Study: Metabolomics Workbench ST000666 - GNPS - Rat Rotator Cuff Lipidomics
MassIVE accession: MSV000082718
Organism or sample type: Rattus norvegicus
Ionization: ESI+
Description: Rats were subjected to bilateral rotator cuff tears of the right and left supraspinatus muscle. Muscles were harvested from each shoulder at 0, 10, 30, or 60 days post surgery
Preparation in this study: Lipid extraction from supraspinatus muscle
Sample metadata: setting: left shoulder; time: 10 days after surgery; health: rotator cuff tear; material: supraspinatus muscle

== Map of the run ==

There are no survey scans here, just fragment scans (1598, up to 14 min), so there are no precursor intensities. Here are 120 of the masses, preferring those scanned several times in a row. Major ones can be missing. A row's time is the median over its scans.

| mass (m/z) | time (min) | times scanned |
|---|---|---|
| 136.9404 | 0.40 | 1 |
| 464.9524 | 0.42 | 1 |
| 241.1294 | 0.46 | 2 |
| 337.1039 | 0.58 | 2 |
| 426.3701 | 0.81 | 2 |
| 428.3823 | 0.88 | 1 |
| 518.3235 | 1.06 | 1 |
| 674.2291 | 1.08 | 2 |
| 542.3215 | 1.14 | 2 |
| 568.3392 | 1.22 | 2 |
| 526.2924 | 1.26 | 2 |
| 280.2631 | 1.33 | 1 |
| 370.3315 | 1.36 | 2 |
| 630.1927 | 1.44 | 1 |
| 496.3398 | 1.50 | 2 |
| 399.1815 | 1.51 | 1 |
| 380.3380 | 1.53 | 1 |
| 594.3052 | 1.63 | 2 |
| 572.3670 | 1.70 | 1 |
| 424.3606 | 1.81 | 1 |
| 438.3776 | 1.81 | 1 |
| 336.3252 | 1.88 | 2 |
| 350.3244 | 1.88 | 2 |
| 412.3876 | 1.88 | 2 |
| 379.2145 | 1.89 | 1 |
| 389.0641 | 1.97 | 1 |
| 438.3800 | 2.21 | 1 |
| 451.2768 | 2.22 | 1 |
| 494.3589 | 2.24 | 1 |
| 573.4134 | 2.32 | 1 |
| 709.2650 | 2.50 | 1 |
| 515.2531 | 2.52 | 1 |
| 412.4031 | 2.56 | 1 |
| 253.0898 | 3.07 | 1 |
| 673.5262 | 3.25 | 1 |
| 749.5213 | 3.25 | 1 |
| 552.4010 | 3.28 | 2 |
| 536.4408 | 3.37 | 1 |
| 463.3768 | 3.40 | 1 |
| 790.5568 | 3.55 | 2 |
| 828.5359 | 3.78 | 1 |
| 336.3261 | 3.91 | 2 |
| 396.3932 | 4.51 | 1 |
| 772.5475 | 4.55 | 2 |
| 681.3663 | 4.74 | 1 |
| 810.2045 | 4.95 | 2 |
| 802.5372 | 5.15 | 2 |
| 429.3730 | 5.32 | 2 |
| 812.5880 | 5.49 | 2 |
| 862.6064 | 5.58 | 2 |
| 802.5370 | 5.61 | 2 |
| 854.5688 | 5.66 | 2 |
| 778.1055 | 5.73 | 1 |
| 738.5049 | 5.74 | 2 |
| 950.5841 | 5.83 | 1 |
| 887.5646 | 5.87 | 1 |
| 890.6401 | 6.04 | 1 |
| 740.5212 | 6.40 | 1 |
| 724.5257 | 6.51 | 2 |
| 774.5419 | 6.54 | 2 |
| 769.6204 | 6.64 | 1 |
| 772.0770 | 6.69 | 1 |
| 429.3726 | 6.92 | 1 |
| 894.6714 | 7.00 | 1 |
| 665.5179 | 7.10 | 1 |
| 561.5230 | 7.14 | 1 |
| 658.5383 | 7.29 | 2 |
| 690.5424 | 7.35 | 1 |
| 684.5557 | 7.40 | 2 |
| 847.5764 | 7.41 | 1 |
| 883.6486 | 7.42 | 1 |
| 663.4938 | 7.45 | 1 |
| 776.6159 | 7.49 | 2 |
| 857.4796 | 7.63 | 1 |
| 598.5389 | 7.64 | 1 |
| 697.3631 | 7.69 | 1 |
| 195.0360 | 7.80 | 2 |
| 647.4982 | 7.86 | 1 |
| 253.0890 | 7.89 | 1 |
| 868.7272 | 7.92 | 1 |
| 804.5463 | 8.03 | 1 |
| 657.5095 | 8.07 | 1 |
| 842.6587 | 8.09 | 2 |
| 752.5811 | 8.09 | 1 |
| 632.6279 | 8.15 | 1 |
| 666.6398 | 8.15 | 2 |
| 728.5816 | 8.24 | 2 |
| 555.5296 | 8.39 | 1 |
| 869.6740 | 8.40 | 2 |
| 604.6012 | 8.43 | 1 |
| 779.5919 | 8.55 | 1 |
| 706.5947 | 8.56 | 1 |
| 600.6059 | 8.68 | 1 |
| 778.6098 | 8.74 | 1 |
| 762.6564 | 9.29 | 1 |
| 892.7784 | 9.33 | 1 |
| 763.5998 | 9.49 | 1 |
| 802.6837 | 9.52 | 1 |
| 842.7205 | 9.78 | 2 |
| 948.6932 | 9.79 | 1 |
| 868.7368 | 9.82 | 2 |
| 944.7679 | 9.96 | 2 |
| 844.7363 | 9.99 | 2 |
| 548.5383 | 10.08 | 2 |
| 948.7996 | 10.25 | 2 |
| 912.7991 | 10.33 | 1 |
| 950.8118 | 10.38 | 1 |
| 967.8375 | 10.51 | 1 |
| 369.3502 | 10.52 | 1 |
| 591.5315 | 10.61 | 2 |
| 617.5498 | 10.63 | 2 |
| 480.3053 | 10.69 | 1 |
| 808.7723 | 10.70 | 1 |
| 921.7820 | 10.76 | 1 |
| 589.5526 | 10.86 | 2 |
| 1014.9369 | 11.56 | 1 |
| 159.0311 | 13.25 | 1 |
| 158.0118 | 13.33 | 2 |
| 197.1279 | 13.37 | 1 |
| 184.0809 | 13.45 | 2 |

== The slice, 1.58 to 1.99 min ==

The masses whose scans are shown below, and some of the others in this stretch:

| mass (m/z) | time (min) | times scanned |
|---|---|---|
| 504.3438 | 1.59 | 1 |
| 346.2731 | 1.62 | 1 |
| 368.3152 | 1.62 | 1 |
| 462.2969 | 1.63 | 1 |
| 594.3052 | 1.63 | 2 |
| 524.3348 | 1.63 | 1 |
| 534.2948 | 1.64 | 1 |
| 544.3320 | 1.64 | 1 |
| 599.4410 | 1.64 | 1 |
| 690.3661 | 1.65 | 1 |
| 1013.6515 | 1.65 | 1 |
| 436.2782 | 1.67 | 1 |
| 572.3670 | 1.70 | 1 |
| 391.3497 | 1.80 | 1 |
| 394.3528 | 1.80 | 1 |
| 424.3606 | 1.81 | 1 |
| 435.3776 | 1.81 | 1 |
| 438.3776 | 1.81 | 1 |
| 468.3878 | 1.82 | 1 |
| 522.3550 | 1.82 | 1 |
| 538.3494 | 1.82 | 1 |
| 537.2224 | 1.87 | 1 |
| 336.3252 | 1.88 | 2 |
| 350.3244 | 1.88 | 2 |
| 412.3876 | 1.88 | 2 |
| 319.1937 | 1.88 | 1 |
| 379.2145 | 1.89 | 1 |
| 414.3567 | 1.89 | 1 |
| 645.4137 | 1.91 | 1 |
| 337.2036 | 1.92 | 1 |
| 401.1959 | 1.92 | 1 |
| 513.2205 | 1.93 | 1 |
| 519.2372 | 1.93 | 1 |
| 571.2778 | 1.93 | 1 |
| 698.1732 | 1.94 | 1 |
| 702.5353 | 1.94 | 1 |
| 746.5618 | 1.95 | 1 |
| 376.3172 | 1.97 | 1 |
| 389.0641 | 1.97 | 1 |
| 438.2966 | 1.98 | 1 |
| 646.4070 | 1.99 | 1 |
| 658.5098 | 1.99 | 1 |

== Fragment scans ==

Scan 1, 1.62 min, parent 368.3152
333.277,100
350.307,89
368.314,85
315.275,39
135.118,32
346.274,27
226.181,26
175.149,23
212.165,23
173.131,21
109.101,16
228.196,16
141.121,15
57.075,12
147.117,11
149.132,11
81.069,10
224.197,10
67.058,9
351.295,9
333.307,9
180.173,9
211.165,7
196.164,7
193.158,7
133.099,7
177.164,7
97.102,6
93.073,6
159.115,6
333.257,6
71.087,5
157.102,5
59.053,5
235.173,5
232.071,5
The ion is C22H42NO3+.
Annotated peaks: 81.069 C6H9+ | 97.102 C7H13+ | 109.101 C8H13+ | 147.117 C11H15+ | 149.132 C11H17+ | 157.102 C12H13+ | 175.149 C13H19+ | 177.164 C13H21+ | 193.158 C13H21O+ | 212.165 C12H22NO2+ | 226.181 C13H24NO2+ | 228.196 C13H26NO2+ | 333.277 C22H37O2+ loss of H2O + NH3 | 350.307 C22H40NO2+ loss of H2O | 368.314 precursor

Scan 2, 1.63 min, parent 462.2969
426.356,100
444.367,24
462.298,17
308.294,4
Ion formula probably C23H45NO6P+. This ion alone may not settle the call. Some main peaks are unassigned, so the spectrum may be mixed.

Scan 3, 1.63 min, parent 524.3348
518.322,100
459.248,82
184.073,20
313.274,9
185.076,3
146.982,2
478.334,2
Ion formula probably C25H51NO8P+. This scan alone may not settle the call. Some main peaks are unassigned, so the spectrum may be mixed.

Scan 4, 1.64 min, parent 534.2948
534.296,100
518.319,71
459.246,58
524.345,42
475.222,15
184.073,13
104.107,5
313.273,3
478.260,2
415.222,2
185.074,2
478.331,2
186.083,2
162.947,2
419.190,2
Ion formula probably C24H50KNO7P+. This scan alone may not settle the call. Some main peaks are unassigned, so the spectrum may be mixed.

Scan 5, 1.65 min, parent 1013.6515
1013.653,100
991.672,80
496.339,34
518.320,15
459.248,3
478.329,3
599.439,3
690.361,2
Ion formula probably C48H100N2NaO14P2+.

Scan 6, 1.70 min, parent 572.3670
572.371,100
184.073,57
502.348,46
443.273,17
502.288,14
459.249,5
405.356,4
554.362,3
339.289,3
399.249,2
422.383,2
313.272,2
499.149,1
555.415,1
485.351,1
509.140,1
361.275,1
A weak lead: LPC 22:4, C30H54NO7P, [M+H]+. This scan alone may not settle the call.
Annotated peaks: 184.073 C5H15NO4P+ | 339.289 C21H39O3+ | 443.273 C27H40O3P+ | 459.249 C23H40O7P+ | 554.362 C30H53NO6P+ loss of H2O | 572.371 precursor

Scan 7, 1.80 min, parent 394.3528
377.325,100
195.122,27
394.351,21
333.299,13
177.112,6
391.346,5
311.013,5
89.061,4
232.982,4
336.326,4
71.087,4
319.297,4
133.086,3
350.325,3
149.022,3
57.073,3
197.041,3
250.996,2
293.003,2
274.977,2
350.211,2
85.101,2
Likely formula C21H44O5 ([M+NH4]+, ion C21H48NO5+). This scan alone may not settle the call.
Annotated peaks: 195.122 C8H19O5+ | 333.299 C19H41O4+ loss of C2H7NO | 377.325 C21H45O5+ loss of NH3 | 394.351 precursor
Possible structures for C21H44O5 [M+NH4]+ (probability): 2-[2-[2-(2-tridecoxyethoxy)ethoxy]ethoxy]ethanol, CCCCCCCCCCCCCOCCOCCOCCOCCO (25%) | 2-[2-[2-[2-(11-methyldodecoxy)ethoxy]ethoxy]ethoxy]ethanol, CC(C)CCCCCCCCCCOCCOCCOCCOCCO (6%) | something else (69%)

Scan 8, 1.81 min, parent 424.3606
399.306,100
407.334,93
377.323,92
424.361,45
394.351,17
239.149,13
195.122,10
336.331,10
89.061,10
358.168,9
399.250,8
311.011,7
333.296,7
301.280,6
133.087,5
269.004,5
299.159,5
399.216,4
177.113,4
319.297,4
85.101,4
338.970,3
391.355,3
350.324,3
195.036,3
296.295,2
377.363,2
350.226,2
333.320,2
Ion formula probably C22H50NO6+. This scan alone may not settle the call.

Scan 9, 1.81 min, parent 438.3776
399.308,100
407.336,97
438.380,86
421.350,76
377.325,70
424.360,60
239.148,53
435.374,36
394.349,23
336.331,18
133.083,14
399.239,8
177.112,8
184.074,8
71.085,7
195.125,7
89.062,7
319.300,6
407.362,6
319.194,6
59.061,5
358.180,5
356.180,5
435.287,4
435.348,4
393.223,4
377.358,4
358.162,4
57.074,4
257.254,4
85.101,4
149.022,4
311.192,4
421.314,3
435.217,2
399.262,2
Likely formula C23H48O6 ([M+NH4]+, ion C23H52NO6+). This scan alone may not settle the call.
Annotated peaks: 71.085 C5H11+ | 239.148 C10H23O6+ | 319.300 C22H39O+ | 377.325 C21H45O5+ loss of C2H7NO | 407.336 C22H47O6+ loss of CH5N | 421.350 C23H49O6+ loss of NH3 | 438.380 precursor

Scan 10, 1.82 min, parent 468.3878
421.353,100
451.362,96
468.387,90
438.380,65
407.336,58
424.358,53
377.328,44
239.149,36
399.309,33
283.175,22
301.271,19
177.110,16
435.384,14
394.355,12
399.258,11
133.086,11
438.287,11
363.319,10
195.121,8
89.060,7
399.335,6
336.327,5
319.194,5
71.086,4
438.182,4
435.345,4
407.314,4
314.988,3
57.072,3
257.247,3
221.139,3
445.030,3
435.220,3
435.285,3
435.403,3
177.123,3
Likely formula C24H50O7 ([M+NH4]+, ion C24H54NO7+). Class: Organooxygen compounds. This scan alone may not settle the call.
Annotated peaks: 71.086 C5H11+ | 239.149 C10H23O6+ | 283.175 C12H27O7+ | 336.327 C22H42NO+ | 377.328 C21H45O5+ loss of C3H9NO2 | 407.336 C22H47O6+ loss of C2H7NO | 421.353 C23H49O6+ loss of CH5NO | 451.362 C24H51O7+ loss of NH3 | 468.387 precursor
Possible structures for C24H50O7 [M+NH4]+ (probability): Hexaethylene glycol monododecyl ether, CCCCCCCCCCCCOCCOCCOCCOCCOCCOCCO (41%) | CCCCCCCCCCC(C)OCCOCCOCCOCCOCCOCCO (in silico) (4%) | CCCCCCCC(CCCC)OCCOCCOCCOCCOCCOCCO (3%) | something else (52%)

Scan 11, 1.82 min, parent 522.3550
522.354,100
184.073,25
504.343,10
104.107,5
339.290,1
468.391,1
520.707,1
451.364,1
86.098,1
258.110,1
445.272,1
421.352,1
LPC 18:1, C26H52NO7P, [M+H]+; lysophosphatidylcholine by its class-specific fragments.
Annotated peaks: 104.107 C5H14NO+ | 184.073 C5H15NO4P+ | 339.290 C21H39O3+ | 504.343 C26H51NO6P+ loss of H2O | 522.354 precursor

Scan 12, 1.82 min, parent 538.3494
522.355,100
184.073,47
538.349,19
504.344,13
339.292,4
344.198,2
Ion formula probably C26H53NO8P+.

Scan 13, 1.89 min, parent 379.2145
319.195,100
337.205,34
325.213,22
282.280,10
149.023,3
Losses from the precursor: C2H2O to 337.205, C2H4O2 to 319.195.

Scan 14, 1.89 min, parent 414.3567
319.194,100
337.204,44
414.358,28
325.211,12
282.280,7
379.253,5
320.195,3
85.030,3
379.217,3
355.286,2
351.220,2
Ion formula probably C24H48NO4+. This scan alone may not settle the call. Some main peaks are unassigned, so the spectrum may be mixed.

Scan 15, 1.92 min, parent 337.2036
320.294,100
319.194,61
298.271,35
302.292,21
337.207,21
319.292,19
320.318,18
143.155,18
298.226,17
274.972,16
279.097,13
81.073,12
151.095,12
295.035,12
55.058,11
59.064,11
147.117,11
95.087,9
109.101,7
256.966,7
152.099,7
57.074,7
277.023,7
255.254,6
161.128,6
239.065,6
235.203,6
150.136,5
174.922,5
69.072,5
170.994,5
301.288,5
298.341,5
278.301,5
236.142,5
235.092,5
Losses from the precursor: H2O to 319.194. Fragments with one fitting formula: 147.117 C11H15+, 143.155 C8H19N2+, 109.101 C8H13+.

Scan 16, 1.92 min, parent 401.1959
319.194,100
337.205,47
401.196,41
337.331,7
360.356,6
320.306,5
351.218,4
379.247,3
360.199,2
Candidate ion formulas, none certain: C20H33O6S+, score 0.10.

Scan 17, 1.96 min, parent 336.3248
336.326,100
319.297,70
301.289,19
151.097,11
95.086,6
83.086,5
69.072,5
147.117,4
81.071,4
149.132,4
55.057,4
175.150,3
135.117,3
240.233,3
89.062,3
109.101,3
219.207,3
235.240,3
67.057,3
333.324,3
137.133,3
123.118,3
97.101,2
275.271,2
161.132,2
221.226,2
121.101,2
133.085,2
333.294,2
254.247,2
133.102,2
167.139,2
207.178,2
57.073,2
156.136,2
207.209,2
Ion formula probably C22H42NO+.

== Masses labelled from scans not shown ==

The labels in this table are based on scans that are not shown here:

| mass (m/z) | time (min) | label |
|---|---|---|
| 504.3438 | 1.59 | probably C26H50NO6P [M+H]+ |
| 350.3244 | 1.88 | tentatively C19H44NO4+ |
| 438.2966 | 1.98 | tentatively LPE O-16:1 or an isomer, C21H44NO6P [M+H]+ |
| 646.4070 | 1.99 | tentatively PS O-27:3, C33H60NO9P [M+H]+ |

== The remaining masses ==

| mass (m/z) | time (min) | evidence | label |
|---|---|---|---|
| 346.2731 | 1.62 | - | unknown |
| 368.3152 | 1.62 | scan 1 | C22H42NO3+ |
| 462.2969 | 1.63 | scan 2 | tentatively C23H45NO6P+ (the spectrum may be mixed) |
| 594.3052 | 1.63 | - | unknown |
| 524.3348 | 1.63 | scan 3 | tentatively C25H51NO8P+ (the spectrum may be mixed) |
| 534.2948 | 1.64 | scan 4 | tentatively C24H50KNO7P+ (the spectrum may be mixed) |
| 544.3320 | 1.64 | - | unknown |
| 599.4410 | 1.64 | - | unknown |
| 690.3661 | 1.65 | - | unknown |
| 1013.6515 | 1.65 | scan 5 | tentatively C48H100N2NaO14P2+ |
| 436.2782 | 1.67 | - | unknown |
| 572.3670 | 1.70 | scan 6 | tentatively LPC 22:4, C30H54NO7P [M+H]+ |
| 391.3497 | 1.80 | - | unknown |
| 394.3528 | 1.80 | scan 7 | probably C21H44O5 [M+NH4]+ |
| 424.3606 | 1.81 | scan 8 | tentatively C22H50NO6+ |
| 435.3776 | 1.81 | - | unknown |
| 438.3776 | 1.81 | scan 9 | probably C23H48O6 [M+NH4]+ |
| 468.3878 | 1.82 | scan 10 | probably C24H50O7 [M+NH4]+ |
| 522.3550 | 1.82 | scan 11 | LPC 18:1, C26H52NO7P [M+H]+ |
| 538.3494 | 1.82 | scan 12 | tentatively C26H53NO8P+ |
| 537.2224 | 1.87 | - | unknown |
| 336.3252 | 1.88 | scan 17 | tentatively C22H42NO+ |
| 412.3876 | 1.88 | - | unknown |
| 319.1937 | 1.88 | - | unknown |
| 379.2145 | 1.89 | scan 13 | unknown |
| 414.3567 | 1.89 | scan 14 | tentatively C24H48NO4+ (the spectrum may be mixed) |
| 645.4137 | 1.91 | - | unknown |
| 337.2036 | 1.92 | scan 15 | unknown |
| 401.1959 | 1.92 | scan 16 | unknown |
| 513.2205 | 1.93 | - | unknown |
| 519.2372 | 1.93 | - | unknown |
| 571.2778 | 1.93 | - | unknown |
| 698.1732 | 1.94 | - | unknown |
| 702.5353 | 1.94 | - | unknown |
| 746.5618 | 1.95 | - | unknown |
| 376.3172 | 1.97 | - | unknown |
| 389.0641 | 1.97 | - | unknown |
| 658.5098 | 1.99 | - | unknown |